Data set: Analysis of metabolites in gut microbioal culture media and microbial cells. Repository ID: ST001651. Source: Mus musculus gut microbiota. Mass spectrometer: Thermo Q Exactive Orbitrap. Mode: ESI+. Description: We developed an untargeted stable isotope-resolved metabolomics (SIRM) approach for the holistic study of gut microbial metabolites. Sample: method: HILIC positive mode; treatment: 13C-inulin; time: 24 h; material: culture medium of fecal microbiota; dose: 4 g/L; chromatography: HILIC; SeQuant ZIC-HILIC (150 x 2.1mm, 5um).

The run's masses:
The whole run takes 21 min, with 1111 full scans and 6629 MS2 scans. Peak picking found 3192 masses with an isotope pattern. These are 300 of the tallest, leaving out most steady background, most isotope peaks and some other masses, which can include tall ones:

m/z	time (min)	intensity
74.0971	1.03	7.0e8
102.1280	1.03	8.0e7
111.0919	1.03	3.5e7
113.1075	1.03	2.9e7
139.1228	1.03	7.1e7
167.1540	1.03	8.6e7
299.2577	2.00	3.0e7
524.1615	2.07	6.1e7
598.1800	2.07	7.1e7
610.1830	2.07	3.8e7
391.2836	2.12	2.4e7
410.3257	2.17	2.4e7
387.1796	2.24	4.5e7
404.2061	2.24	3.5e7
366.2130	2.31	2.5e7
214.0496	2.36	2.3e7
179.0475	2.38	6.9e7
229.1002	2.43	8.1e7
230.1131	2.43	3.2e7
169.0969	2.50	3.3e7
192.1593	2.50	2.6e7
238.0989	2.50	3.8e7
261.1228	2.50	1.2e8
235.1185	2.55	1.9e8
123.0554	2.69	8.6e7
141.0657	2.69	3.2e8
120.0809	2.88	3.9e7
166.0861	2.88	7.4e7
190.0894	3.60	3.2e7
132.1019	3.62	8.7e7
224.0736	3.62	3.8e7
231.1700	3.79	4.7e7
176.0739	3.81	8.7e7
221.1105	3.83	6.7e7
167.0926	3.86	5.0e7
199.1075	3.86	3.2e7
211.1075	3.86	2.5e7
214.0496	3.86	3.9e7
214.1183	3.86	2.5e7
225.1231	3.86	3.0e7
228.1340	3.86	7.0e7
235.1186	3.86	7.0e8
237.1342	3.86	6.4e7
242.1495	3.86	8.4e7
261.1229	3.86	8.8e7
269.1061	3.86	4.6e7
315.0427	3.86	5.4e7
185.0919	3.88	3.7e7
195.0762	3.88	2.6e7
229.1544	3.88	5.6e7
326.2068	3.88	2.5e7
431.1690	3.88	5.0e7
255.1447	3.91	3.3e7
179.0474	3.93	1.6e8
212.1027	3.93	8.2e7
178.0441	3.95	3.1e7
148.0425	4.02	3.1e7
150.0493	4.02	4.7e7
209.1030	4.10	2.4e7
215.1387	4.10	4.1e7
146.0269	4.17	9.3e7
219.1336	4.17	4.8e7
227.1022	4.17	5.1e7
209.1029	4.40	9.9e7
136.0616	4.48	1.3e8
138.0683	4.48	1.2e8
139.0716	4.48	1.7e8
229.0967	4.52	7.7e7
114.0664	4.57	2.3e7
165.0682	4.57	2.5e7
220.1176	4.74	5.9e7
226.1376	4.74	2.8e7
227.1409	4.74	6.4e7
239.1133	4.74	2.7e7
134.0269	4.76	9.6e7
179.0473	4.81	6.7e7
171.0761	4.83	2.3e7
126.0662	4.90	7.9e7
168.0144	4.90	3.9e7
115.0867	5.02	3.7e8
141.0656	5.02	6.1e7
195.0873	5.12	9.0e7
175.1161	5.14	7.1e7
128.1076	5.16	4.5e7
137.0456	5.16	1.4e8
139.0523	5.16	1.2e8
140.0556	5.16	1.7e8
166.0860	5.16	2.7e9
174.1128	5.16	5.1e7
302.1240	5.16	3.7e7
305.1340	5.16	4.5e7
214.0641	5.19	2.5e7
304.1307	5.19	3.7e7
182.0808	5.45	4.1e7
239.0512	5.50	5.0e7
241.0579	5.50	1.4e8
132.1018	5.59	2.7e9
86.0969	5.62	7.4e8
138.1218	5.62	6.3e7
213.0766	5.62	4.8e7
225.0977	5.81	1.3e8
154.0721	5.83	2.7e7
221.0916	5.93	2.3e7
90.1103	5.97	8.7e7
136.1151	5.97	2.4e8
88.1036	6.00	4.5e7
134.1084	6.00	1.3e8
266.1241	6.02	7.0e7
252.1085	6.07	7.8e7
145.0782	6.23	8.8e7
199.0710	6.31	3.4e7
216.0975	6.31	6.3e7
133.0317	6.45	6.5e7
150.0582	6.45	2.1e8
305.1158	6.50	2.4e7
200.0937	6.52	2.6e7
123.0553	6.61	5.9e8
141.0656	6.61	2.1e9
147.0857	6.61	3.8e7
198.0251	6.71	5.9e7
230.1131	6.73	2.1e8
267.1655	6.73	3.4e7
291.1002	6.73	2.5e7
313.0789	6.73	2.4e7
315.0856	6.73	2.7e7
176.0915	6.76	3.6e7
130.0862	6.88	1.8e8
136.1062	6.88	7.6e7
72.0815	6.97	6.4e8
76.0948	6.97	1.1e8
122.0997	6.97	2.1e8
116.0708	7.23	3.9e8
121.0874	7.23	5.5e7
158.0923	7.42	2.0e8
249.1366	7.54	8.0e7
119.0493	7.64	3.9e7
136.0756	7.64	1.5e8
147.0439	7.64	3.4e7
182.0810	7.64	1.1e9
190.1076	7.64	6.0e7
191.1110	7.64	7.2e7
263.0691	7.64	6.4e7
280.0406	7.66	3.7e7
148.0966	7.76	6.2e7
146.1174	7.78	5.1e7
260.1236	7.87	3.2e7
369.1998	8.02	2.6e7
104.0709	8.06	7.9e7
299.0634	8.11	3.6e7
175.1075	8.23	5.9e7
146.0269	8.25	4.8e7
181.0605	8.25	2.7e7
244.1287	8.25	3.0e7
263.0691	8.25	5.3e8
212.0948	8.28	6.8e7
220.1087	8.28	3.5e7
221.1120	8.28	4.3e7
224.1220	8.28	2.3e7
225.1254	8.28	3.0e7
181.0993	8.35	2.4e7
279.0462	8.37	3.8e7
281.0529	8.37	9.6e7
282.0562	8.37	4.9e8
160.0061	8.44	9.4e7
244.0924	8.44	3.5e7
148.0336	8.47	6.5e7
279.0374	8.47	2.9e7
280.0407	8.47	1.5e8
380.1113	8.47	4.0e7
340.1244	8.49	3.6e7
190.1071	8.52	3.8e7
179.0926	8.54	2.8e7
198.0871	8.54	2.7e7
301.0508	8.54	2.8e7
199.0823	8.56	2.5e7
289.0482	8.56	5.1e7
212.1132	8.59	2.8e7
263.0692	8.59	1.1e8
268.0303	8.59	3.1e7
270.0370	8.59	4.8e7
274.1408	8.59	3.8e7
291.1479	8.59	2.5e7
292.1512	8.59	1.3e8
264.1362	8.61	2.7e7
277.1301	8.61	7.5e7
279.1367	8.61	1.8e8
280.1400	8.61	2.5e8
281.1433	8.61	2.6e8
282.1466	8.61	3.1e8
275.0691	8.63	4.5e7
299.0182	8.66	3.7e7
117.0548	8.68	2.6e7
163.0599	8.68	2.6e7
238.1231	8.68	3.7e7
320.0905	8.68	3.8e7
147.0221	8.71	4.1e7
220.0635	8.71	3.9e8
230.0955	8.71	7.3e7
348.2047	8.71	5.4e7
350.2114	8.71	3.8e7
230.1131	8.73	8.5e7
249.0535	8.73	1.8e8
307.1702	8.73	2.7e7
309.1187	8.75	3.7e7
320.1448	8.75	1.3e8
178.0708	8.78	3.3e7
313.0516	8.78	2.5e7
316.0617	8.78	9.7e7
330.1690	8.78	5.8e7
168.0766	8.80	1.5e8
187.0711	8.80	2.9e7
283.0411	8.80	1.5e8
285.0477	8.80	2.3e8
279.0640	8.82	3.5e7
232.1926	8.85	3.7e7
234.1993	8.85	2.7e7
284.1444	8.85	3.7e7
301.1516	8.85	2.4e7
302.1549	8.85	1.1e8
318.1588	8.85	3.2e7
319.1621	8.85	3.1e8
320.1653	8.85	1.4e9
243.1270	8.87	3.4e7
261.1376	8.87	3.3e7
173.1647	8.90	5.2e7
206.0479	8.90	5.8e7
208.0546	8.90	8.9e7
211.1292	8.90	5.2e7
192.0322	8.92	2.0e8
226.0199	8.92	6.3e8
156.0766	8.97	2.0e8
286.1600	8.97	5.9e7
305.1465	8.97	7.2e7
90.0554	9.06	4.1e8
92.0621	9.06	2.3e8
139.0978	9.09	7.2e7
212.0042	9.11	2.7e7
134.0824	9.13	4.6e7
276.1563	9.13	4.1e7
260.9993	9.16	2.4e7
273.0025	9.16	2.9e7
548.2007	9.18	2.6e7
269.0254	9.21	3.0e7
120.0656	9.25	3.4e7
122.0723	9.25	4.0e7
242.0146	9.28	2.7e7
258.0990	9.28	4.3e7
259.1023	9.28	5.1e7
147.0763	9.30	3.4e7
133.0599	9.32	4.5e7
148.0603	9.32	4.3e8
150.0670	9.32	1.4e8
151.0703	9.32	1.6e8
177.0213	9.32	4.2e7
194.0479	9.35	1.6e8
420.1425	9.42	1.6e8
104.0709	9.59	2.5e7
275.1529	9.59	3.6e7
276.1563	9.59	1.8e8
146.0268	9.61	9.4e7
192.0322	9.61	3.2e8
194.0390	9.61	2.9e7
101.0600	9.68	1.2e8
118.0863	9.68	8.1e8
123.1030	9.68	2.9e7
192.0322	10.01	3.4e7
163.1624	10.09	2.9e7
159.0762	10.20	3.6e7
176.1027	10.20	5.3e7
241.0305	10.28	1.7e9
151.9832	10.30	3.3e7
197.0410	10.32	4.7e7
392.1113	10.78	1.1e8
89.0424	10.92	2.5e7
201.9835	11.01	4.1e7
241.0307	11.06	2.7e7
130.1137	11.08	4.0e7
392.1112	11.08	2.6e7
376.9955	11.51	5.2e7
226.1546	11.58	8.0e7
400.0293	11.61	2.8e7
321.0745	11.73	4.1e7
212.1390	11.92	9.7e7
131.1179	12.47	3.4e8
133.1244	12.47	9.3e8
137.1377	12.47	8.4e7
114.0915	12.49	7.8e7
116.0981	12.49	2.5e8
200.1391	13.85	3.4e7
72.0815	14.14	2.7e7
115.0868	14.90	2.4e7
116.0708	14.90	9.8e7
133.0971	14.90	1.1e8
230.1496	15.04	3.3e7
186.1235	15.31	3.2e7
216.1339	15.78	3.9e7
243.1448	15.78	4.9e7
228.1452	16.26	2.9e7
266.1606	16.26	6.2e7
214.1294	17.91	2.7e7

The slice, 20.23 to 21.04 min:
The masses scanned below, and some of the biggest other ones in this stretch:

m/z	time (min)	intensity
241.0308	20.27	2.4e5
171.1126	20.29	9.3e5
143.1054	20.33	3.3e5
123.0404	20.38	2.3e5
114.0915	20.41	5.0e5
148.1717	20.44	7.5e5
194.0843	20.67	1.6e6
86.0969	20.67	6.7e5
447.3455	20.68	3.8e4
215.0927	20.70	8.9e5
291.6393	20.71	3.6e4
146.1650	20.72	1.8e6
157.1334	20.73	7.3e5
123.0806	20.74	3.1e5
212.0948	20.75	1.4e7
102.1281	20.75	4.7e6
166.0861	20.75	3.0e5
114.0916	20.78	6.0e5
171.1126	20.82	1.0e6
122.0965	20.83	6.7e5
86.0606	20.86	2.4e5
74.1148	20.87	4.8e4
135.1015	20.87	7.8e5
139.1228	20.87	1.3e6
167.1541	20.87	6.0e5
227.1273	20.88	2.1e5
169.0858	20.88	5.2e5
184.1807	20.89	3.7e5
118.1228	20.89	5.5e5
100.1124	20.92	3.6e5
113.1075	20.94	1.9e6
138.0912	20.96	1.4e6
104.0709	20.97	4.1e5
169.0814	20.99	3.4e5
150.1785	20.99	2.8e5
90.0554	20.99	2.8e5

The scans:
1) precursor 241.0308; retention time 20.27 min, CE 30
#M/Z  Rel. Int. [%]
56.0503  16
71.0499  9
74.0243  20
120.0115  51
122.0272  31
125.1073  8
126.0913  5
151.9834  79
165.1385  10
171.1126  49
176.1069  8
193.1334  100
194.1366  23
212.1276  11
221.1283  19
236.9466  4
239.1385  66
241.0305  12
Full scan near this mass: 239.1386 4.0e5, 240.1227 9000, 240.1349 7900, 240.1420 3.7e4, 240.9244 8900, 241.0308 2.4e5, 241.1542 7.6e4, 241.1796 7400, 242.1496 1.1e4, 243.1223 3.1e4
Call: Composition C6H13N2O4S2+; not identified further. Much of the strong signal is not assigned to this ion.

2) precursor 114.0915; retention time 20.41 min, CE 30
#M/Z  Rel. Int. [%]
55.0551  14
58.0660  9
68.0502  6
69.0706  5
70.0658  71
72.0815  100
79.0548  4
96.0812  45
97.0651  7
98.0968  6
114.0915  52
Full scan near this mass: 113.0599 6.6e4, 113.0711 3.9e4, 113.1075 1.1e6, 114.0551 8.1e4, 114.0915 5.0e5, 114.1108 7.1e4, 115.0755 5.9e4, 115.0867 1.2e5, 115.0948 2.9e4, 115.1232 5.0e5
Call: Likely formula C6H11NO ([M+H]+, ion C6H12NO+).
Chance of each structure for C6H11NO [M+H]+: 3-iminohexan-2-one, CCCC(=N)C(C)=O: 4% | 2-Acetylpyrrolidine, CC(=O)C1CCCN1: 4% | 5-iminohexan-2-one, CC(=N)CCC(C)=O: 3% | none of these: 89%
Assigned peaks: 114.0915: C6H12NO+ (precursor) | 97.0651: C6H9O+ loss of NH3 | 96.0812: C6H10N+ loss of H2O | 79.0548: C6H7+ loss of H2O + NH3 | 72.0815: C4H10N+ loss of C2H2O | 70.0658: C4H8N+ loss of C2H4O | 69.0706: C5H9+ loss of CH3NO | 68.0502: C4H6N+ loss of C2H6O | 58.0660: C3H8N+ loss of C3H4O | 55.0551: C4H7+ loss of C2H5NO

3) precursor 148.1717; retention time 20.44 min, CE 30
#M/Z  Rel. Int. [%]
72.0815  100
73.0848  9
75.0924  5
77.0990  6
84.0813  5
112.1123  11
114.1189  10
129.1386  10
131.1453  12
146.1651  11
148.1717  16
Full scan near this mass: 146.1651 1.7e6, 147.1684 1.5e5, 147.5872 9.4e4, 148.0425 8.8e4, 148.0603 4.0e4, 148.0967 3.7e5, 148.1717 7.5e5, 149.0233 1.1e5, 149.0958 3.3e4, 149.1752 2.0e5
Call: Likely spermidine, NCCCCNCCCN (C7H19N3, [M+H]+). Likely class: Organonitrogen compounds. The selected precursor is its M+2 isotope peak.

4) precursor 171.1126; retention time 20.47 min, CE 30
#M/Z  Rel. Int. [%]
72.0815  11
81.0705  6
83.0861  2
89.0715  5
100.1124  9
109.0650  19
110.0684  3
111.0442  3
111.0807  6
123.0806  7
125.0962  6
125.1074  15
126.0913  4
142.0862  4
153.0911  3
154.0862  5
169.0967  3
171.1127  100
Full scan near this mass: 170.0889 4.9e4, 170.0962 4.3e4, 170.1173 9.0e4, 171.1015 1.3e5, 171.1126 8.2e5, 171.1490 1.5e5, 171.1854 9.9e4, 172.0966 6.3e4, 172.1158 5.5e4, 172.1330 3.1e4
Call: Likely formula C8H14N2O2 ([M+H]+, ion C8H15N2O2+).
Chance of each structure for C8H14N2O2 [M+H]+: 2-methyl-5-propan-2-yl-2,5-dihydropyrazine-3,6-diol, CC1N=C(O)C(C(C)C)N=C1O: 16% | 1,5-diazecane-2,6-dione, O=C1CCCCNC(=O)CCN1: 3% | none of these: 81%
Assigned peaks: 171.1127: C8H15N2O2+ (precursor) | 154.0862: C8H12NO2+ loss of NH3 | 142.0862: C7H12NO2+ loss of CH3N | 126.0913: C7H12NO+ loss of CH3NO | 125.1074: C7H13N2+ loss of CH2O2 | 111.0807: C7H11O+ loss of CH4N2O | 111.0442: C6H7O2+ loss of C2H8N2 | 109.0650: C7H9O+ loss of CH6N2O | 100.1124: C6H14N+ loss of C2HNO2 | 89.0715: C3H9N2O+ loss of C5H6O | 83.0861: C6H11+ loss of C2H4N2O2 | 81.0705: C6H9+ loss of C2H6N2O2 | 72.0815: C4H10N+ loss of C4H5NO2

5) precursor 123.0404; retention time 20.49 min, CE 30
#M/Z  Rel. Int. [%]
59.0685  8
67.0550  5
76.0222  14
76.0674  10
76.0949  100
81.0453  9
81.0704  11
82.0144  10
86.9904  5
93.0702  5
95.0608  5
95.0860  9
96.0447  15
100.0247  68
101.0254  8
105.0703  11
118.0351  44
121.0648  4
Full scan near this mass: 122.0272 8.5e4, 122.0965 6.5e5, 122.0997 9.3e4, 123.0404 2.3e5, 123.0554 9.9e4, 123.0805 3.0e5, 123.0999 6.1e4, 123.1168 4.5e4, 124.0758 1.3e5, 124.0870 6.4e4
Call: No formula scored well. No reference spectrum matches. The spectrum may be mixed.

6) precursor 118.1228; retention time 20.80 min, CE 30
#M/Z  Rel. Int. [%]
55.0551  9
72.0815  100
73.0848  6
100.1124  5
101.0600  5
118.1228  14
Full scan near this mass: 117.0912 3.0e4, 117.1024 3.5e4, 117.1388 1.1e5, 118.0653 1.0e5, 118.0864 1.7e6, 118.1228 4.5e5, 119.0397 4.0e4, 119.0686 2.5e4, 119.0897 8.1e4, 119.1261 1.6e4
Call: [M+H]+ of C6H15NO; best candidate, uncertain: N,N-Diethylethanolamine, CCN(CC)CCO. Likely class: Organonitrogen compounds. The spectrum may be mixed.
Chance of each structure for C6H15NO [M+H]+: N,N-Diethylethanolamine, CCN(CC)CCO: 62% | none of these: 38%
Assigned peaks: 118.1228: C6H16NO+ (precursor) | 100.1124: C6H14N+ loss of H2O | 72.0815: C4H10N+ loss of C2H6O | 55.0551: C4H7+

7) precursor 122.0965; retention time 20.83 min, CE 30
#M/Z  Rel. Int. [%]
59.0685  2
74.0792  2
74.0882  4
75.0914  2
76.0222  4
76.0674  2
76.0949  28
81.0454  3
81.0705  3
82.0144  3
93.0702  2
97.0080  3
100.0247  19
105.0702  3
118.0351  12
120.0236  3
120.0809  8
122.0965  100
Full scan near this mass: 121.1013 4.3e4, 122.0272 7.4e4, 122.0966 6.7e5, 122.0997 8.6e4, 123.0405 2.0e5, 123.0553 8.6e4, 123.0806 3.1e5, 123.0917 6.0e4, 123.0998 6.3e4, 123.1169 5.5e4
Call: Best ion formula, uncertain: C8H12N+. Another ion of the same compound would help confirm this.

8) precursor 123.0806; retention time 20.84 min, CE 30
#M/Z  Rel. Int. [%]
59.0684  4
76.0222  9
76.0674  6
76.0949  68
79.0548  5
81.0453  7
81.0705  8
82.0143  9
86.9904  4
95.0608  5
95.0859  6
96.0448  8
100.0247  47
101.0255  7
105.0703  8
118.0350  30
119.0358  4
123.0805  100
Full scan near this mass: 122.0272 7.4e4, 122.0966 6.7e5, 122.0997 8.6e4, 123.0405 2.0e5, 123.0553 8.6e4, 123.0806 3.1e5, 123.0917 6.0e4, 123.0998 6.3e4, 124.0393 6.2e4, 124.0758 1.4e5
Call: Best ion formula, uncertain: C8H11O+. The spectrum may be mixed.

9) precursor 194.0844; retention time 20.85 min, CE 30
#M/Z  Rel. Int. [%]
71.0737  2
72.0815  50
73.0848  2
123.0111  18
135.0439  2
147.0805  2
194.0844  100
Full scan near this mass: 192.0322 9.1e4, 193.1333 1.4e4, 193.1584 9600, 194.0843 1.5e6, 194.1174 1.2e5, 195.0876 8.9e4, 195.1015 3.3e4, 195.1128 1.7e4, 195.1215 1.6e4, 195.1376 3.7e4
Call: Best ion formula, uncertain: C7H16NO3S+.
Assigned peaks: 194.0844: C7H16NO3S+ (precursor) | 123.0111: C3H7O3S+ loss of C4H9N | 72.0815: C4H10N+

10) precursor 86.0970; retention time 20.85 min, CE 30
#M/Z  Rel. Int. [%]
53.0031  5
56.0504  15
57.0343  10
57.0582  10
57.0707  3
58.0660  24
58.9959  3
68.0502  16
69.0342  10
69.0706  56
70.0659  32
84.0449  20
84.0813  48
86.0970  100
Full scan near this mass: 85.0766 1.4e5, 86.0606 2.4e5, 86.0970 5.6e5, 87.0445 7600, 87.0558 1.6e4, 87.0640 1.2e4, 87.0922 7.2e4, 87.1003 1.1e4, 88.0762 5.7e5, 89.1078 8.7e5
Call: Likely formula C5H11N ([M+H]+, ion C5H12N+).
Chance of each structure for C5H11N [M+H]+: Piperidine, C1CCNCC1: 19% | Cyclopentylamine, NC1CCCC1: 6% | none of these: 75%
Assigned peaks: 86.0970: C5H12N+ (precursor) | 70.0659: C4H8N+ loss of CH4 | 69.0706: C5H9+ loss of NH3 | 58.0660: C3H8N+ loss of C2H4 | 57.0707: C4H9+ loss of CH3N | 56.0504: C3H6N+ loss of C2H6

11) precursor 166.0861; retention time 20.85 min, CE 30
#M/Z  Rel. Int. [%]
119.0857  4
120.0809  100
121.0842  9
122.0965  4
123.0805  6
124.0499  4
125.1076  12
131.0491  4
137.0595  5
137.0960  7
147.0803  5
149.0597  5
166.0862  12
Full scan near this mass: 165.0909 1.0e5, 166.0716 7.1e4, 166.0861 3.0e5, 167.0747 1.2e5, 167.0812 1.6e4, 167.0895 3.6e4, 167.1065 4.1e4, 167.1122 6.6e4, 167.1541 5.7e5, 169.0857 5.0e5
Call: Likely Phenylalanine, NC(Cc1ccccc1)C(=O)O (C9H11NO2, [M+H]+).
Chance of each structure for C9H11NO2 [M+H]+: Phenylalanine, NC(Cc1ccccc1)C(=O)O: 89% | none of these: 11%
Assigned peaks: 166.0862: C9H12NO2+ (precursor) | 149.0597: C9H9O2+ loss of NH3 | 137.0595: C8H9O2+ loss of CH3N | 131.0491: C9H7O+ loss of H2O + NH3 | 123.0805: C8H11O+ loss of HNCO | 122.0965: C8H12N+ loss of CO2 | 120.0809: C8H10N+ phenylalanine immonium

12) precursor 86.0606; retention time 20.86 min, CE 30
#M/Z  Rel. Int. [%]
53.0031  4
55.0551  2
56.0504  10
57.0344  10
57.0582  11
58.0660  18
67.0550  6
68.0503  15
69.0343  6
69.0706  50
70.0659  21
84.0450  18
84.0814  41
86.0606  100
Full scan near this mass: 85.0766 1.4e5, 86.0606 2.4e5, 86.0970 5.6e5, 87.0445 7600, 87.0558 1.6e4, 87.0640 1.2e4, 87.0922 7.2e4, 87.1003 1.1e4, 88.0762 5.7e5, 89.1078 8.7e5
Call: Mass differences fit CO to 58.0660. Small ions: 84.0450 C4H6NO+. Commonly read as 84.0450 (glutamate or glutamine fragment), though other structures fit. No formula scored well. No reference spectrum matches. The spectrum may be mixed.

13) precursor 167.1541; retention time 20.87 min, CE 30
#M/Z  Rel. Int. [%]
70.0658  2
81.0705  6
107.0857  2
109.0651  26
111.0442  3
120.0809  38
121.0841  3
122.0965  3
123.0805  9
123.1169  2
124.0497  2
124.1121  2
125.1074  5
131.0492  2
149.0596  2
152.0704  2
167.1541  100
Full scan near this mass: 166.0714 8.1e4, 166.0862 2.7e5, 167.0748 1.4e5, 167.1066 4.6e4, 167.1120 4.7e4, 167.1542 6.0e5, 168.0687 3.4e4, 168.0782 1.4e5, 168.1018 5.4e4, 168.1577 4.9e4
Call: Composition C10H19N2+; not identified further. Another ion of the same compound would help confirm this.

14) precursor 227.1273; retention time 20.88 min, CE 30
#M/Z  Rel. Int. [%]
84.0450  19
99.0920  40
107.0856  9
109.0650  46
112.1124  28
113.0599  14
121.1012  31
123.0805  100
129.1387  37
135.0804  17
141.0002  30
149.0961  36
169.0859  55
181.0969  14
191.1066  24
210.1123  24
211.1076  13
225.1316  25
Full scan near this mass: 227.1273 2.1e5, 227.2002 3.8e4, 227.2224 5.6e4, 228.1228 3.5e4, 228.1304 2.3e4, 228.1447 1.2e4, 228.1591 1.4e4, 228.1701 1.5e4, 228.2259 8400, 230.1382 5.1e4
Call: Best ion formula, uncertain: C12H19O4+.
Assigned peaks: 191.1066: C12H15O2+ loss of 2 H2O | 169.0859: C9H13O3+ loss of C3H6O | 149.0961: C10H13O+ loss of C2H6O3 | 135.0804: C9H11O+ loss of C3H8O3 | 123.0805: C8H11O+ | 121.1012: C9H13+ | 113.0599: C6H9O2+ | 109.0650: C7H9O+ | 107.0856: C8H11+

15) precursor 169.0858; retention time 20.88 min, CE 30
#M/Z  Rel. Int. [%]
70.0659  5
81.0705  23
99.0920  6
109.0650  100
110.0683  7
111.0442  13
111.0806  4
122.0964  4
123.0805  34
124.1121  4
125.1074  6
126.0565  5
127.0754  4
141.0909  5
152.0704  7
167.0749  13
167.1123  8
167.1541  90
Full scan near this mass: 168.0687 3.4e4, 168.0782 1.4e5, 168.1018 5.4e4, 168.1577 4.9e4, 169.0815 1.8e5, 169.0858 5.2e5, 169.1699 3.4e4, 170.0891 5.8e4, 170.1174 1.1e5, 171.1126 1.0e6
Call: Mass differences fit CH2O2 to 123.0805, C2H4O2 to 109.0650. Small ions: 141.0909 C8H13O2+, 123.0805 C8H11O+, 111.0442 C6H7O2+, 109.0650 C7H9O+, 99.0920 C5H11N2+, 81.0705 C6H9+. No formula scored well. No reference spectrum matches.

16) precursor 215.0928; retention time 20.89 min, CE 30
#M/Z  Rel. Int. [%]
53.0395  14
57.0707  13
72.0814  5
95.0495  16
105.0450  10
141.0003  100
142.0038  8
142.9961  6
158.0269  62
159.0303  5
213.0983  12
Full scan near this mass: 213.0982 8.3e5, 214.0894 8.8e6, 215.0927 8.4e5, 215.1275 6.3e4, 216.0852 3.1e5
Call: Mass differences fit C6H10O5 to 53.0395. Small ions: 105.0450 C6H5N2+, 95.0495 C6H7O+. No formula scored well. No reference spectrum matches.

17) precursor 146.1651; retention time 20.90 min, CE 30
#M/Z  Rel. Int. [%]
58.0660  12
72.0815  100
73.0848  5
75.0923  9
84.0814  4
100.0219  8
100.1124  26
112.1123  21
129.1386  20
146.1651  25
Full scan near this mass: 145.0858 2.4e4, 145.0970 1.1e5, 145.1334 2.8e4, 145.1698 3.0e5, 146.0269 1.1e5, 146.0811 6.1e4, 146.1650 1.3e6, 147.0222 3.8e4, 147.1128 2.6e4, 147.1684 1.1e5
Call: [M+H]+ of C7H19N3; probably spermidine, NCCCCNCCCN or a near isomer.
Chance of each structure for C7H19N3 [M+H]+: spermidine, NCCCCNCCCN: 47% | none of these: 53%
Assigned peaks: 146.1651: C7H20N3+ (precursor) | 129.1386: C7H17N2+ loss of NH3 | 100.1124: C6H14N+ loss of CH6N2 | 75.0923: C3H11N2+ loss of C4H9N | 72.0815: C4H10N+ loss of C3H10N2 | 58.0660: C3H8N+ loss of C4H12N2

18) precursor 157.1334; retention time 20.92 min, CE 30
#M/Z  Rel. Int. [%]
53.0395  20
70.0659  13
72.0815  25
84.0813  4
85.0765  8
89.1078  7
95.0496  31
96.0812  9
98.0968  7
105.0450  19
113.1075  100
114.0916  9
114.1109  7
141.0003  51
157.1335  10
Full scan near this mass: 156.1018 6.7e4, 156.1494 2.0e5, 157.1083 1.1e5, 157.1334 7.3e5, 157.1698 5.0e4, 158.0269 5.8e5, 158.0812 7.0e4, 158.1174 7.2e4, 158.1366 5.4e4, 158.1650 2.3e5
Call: Likely formula C8H16N2O ([M+H]+, ion C8H17N2O+).
Assigned peaks: 157.1335: C8H17N2O+ (precursor) | 114.0916: C6H12NO+ loss of C2H5N | 113.1075: C6H13N2+ loss of C2H4O | 98.0968: C6H12N+ loss of C2H5NO | 96.0812: C6H10N+ loss of C2H7NO | 89.1078: C4H13N2+ loss of C4H4O | 85.0765: C4H9N2+ loss of C4H8O | 84.0813: C5H10N+ loss of C3H7NO | 72.0815: C4H10N+ loss of C4H7NO | 70.0659: C4H8N+ loss of C4H9NO | 53.0395: C4H5+

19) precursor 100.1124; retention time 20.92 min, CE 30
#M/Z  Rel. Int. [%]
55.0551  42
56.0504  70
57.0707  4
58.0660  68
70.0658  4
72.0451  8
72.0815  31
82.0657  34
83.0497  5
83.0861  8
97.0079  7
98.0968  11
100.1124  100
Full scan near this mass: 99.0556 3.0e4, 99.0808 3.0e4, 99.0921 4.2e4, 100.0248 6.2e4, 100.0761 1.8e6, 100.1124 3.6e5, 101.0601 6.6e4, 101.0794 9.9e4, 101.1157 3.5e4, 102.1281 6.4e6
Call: Best ion formula, uncertain: C6H14N+. Another ion of the same compound would help confirm this. The spectrum may be mixed.
Assigned peaks: 100.1124: C6H14N+ (precursor) | 83.0861: C6H11+ loss of NH3 | 72.0815: C4H10N+ loss of C2H4 | 70.0658: C4H8N+ loss of C2H6 | 58.0660: C3H8N+ loss of C3H6 | 57.0707: C4H9+ loss of C2H5N | 56.0504: C3H6N+ loss of C3H8 | 55.0551: C4H7+ loss of C2H7N

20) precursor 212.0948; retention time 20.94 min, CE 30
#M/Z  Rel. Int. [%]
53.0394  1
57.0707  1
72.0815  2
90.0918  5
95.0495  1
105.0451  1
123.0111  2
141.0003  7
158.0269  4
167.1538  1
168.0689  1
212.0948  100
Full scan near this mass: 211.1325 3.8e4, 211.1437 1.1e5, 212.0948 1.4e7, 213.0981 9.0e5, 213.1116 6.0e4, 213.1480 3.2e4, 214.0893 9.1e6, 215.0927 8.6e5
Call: Best ion formula, uncertain: C7H18NO4S+.
Chance of each structure for C7H17NO4S [M+H]+: C[N+](C)(CCO)CCCS(=O)(=O)[O-]: 40% | CCN(CCO)CCCS(=O)(=O)O (in silico): 3% | none of these: 57%
Assigned peaks: 212.0948: C7H18NO4S+ (precursor) | 168.0689: C5H14NO3S+ loss of C2H4O | 123.0111: C3H7O3S+ loss of C4H11NO | 95.0495: C6H7O+ | 90.0918: C4H12NO+ | 72.0815: C4H10N+ | 57.0707: C4H9+ | 53.0394: C4H5+

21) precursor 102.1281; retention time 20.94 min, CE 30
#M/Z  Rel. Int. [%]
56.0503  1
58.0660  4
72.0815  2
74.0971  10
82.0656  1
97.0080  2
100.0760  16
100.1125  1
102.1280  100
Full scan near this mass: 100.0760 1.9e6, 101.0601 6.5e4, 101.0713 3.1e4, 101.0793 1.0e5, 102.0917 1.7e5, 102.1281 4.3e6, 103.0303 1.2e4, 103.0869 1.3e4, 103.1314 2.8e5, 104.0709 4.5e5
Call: Best ion formula, uncertain: C6H16N+.
Assigned peaks: 102.1280: C6H16N+ (precursor) | 74.0971: C4H12N+ loss of C2H4 | 72.0815: C4H10N+ loss of C2H6 | 58.0660: C3H8N+ loss of C3H8

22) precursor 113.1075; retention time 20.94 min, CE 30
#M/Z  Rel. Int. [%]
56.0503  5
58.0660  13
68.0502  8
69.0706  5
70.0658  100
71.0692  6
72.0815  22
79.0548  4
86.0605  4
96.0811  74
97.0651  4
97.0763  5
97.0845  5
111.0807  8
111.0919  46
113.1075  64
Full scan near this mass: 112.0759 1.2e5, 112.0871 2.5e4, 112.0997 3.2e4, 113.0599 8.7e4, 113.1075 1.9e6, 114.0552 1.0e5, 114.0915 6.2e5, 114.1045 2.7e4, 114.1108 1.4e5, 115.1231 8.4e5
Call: Likely formula C6H12N2 ([M+H]+, ion C6H13N2+).
Assigned peaks: 113.1075: C6H13N2+ (precursor) | 97.0763: C5H9N2+ loss of CH4 | 96.0811: C6H10N+ loss of NH3 | 72.0815: C4H10N+ loss of C2H3N | 70.0658: C4H8N+ loss of C2H5N | 69.0706: C5H9+ loss of CH4N2 | 68.0502: C4H6N+ loss of C2H7N | 58.0660: C3H8N+ loss of C3H5N | 56.0503: C3H6N+ loss of C3H7N

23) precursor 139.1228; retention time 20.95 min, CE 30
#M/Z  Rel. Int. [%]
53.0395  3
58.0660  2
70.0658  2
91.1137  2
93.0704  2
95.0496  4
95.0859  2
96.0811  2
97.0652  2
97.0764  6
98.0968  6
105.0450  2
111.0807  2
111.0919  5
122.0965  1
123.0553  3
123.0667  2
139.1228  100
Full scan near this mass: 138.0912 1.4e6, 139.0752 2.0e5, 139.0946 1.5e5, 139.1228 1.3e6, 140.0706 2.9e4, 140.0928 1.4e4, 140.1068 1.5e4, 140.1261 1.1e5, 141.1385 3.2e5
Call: Best ion formula, uncertain: C8H15N2+.
Assigned peaks: 139.1228: C8H15N2+ (precursor) | 122.0965: C8H12N+ loss of NH3 | 111.0919: C6H11N2+ loss of C2H4 | 98.0968: C6H12N+ loss of C2H3N | 97.0764: C5H9N2+ loss of C3H6 | 96.0811: C6H10N+ loss of C2H5N | 95.0859: C7H11+ loss of CH4N2 | 93.0704: C7H9+ loss of CH6N2 | 70.0658: C4H8N+ loss of C4H7N | 58.0660: C3H8N+ loss of C5H7N | 53.0395: C4H5+ loss of C4H10N2

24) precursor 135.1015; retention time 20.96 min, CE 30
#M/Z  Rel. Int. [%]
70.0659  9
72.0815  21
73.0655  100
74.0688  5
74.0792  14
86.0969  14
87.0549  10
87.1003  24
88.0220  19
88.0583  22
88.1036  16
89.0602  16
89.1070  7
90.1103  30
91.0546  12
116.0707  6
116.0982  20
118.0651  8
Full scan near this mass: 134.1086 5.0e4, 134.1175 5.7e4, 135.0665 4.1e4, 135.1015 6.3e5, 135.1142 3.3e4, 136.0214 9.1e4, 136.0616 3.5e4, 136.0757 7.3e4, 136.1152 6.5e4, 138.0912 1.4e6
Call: Mass differences fit C2H6O to 89.0602. Small ions: 89.0602 C4H9O2+, 86.0969 C5H12N+, 73.0655 C4H9O+, 72.0815 C4H10N+. Commonly read as 89.0602 (polyethylene glycol unit), though other structures fit. No formula scored well. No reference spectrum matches.

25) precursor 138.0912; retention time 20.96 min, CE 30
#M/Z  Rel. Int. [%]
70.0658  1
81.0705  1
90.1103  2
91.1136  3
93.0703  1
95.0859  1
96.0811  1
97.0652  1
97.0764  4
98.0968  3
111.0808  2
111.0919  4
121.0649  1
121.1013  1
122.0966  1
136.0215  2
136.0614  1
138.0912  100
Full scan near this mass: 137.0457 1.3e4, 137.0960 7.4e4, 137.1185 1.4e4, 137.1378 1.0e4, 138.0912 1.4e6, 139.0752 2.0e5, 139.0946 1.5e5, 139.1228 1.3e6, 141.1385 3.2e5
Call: Composition C8H12NO+; not identified further.

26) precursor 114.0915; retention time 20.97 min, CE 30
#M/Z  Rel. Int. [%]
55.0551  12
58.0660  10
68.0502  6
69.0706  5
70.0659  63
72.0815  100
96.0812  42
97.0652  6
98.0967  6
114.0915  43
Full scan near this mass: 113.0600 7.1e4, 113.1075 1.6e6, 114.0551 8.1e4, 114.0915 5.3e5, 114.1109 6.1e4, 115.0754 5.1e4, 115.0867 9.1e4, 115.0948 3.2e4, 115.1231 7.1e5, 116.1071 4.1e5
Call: Likely formula C6H11NO ([M+H]+, ion C6H12NO+).
Assigned peaks: 114.0915: C6H12NO+ (precursor) | 97.0652: C6H9O+ loss of NH3 | 96.0812: C6H10N+ loss of H2O | 72.0815: C4H10N+ loss of C2H2O | 70.0659: C4H8N+ loss of C2H4O | 69.0706: C5H9+ loss of CH3NO | 68.0502: C4H6N+ loss of C2H6O | 58.0660: C3H8N+ loss of C3H4O | 55.0551: C4H7+ loss of C2H5NO

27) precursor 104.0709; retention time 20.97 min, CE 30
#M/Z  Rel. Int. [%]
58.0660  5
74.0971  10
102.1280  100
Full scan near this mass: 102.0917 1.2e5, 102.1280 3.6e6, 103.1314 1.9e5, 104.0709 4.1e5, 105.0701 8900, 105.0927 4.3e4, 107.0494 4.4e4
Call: Best ion formula, uncertain: C4H10NO2+. Much of the strong signal is not assigned to this ion.

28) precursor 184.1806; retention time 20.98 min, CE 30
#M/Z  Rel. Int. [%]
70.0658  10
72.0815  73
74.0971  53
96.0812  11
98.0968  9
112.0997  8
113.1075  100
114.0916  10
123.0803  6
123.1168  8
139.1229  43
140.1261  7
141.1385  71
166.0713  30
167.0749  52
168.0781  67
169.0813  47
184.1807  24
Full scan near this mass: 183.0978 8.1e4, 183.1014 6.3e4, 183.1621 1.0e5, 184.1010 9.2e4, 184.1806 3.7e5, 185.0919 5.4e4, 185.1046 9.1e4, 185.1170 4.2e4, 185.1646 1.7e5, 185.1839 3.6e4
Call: Likely formula C10H21N3 ([M+H]+, ion C10H22N3+).
Assigned peaks: 184.1807: C10H22N3+ (precursor) | 141.1385: C8H17N2+ loss of C2H5N | 139.1229: C8H15N2+ loss of C2H7N | 123.1168: C9H15+ loss of CH7N3 | 113.1075: C6H13N2+ loss of C4H9N | 98.0968: C6H12N+ loss of C4H10N2 | 96.0812: C6H10N+ loss of C4H12N2 | 74.0971: C4H12N+ | 72.0815: C4H10N+ | 70.0658: C4H8N+

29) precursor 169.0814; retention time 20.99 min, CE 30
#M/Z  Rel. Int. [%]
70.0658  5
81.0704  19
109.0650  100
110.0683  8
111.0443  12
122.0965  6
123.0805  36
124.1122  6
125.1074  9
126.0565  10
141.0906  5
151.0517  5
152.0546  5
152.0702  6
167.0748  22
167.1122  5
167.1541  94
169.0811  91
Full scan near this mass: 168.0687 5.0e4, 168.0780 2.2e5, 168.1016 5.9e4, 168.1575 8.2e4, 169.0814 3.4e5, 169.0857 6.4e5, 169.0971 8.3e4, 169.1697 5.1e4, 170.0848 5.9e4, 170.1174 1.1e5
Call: Small ions: 122.0965 C8H12N+, 81.0704 C6H9+. No formula scored well. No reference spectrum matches. The spectrum may be mixed.

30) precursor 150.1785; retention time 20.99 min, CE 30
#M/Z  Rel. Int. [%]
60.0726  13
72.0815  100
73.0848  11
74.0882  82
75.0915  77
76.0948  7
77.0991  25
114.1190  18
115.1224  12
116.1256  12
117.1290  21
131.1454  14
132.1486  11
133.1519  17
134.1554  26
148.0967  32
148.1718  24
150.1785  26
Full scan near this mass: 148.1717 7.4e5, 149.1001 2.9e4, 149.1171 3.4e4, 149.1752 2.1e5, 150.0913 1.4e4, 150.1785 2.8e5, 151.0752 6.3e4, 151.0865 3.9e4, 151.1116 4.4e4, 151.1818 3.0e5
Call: Mass differences fit NH3 to 133.1519. No formula scored well. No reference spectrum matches.

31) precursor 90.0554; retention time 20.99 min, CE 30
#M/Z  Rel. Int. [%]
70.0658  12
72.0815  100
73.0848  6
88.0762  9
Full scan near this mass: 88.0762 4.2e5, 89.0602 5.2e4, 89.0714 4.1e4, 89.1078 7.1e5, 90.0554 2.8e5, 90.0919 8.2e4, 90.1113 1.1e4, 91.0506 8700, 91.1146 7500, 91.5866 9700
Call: No formula scored well. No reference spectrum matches.

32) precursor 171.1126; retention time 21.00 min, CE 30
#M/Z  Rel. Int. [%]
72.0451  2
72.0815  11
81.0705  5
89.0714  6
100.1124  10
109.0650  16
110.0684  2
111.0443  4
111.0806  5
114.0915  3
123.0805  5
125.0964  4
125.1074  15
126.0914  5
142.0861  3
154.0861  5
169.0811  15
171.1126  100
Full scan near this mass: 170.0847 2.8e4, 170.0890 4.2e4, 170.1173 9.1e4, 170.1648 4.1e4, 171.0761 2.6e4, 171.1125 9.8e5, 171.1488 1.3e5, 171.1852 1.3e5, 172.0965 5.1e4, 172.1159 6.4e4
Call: Likely formula C8H14N2O2 ([M+H]+, ion C8H15N2O2+).
Chance of each structure for C8H14N2O2 [M+H]+: 2-methyl-5-propan-2-yl-2,5-dihydropyrazine-3,6-diol, CC1N=C(O)C(C(C)C)N=C1O: 16% | 1,5-diazecane-2,6-dione, O=C1CCCCNC(=O)CCN1: 3% | none of these: 81%
Assigned peaks: 171.1126: C8H15N2O2+ (precursor) | 154.0861: C8H12NO2+ loss of NH3 | 142.0861: C7H12NO2+ loss of CH3N | 126.0914: C7H12NO+ loss of CH3NO | 125.1074: C7H13N2+ loss of CH2O2 | 114.0915: C6H12NO+ loss of C2H3NO | 111.0806: C7H11O+ loss of CH4N2O | 111.0443: C6H7O2+ loss of C2H8N2 | 109.0650: C7H9O+ loss of CH6N2O | 100.1124: C6H14N+ loss of C2HNO2 | 89.0714: C3H9N2O+ loss of C5H6O | 81.0705: C6H9+ loss of C2H6N2O2 | 72.0815: C4H10N+ loss of C4H5NO2 | 72.0451: C3H6NO+ loss of C5H9NO

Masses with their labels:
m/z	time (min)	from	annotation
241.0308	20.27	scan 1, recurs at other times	probably C6H13N2O4S2+ (the spectrum may be mixed) (perhaps background, or a peak's tail)
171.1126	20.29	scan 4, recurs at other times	probably C8H14N2O2 [M+H]+ (perhaps background, or a peak's tail)
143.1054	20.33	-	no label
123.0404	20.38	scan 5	no label
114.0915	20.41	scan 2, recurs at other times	probably C6H11NO [M+H]+ (perhaps background, or a peak's tail)
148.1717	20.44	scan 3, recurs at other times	perhaps an isotope peak of C7H20N3+ (perhaps background, or a peak's tail)
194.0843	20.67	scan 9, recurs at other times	tentatively C7H16NO3S+ (perhaps background, or a peak's tail)
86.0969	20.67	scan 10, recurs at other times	probably C5H11N [M+H]+ (perhaps background, or a peak's tail)
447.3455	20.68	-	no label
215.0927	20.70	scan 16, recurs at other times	no label (perhaps background, or a peak's tail)
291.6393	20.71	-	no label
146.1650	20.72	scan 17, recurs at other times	likely spermidine or an isomer, C7H19N3 [M+H]+ (perhaps background, or a peak's tail)
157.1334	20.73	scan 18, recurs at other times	probably C8H16N2O [M+H]+ (perhaps background, or a peak's tail)
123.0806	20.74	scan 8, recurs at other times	tentatively C8H11O+ (the spectrum may be mixed) (perhaps background, or a peak's tail)
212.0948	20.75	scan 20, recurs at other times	tentatively C7H18NO4S+ (perhaps background, or a peak's tail)
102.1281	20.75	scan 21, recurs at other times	tentatively C6H16N+ (perhaps background, or a peak's tail)
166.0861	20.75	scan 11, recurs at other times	likely Phenylalanine, C9H11NO2 [M+H]+ (perhaps background, or a peak's tail)
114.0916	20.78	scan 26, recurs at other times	probably C6H11NO [M+H]+ (perhaps background, or a peak's tail)
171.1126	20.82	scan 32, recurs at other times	probably C8H14N2O2 [M+H]+ (perhaps background, or a peak's tail)
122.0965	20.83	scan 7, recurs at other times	tentatively C8H12N+ (perhaps background, or a peak's tail)
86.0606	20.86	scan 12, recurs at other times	no label (perhaps background, or a peak's tail)
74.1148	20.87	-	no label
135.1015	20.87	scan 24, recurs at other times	no label (perhaps background, or a peak's tail)
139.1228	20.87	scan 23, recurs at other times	tentatively C8H15N2+ (perhaps background, or a peak's tail)
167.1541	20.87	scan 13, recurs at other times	probably C10H19N2+ (perhaps background, or a peak's tail)
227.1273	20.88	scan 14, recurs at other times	tentatively C12H19O4+ (perhaps background, or a peak's tail)
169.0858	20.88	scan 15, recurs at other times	no label (perhaps background, or a peak's tail)
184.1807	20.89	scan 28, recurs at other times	probably C10H21N3 [M+H]+ (perhaps background, or a peak's tail)
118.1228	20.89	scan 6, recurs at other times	tentatively N,N-Diethylethanolamine, C6H15NO [M+H]+ (the spectrum may be mixed), usually a lab contaminant (perhaps background, or a peak's tail)
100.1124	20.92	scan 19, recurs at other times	tentatively C6H14N+ (the spectrum may be mixed) (perhaps background, or a peak's tail)
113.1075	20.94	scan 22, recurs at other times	probably C6H12N2 [M+H]+ (perhaps background, or a peak's tail)
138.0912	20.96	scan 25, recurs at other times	probably C8H12NO+ (perhaps background, or a peak's tail)
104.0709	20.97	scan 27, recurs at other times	tentatively C4H10NO2+ (the spectrum may be mixed) (perhaps background, or a peak's tail)
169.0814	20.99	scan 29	no label
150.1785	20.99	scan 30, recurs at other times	no label (perhaps background, or a peak's tail)
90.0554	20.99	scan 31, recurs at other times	no label (perhaps background, or a peak's tail)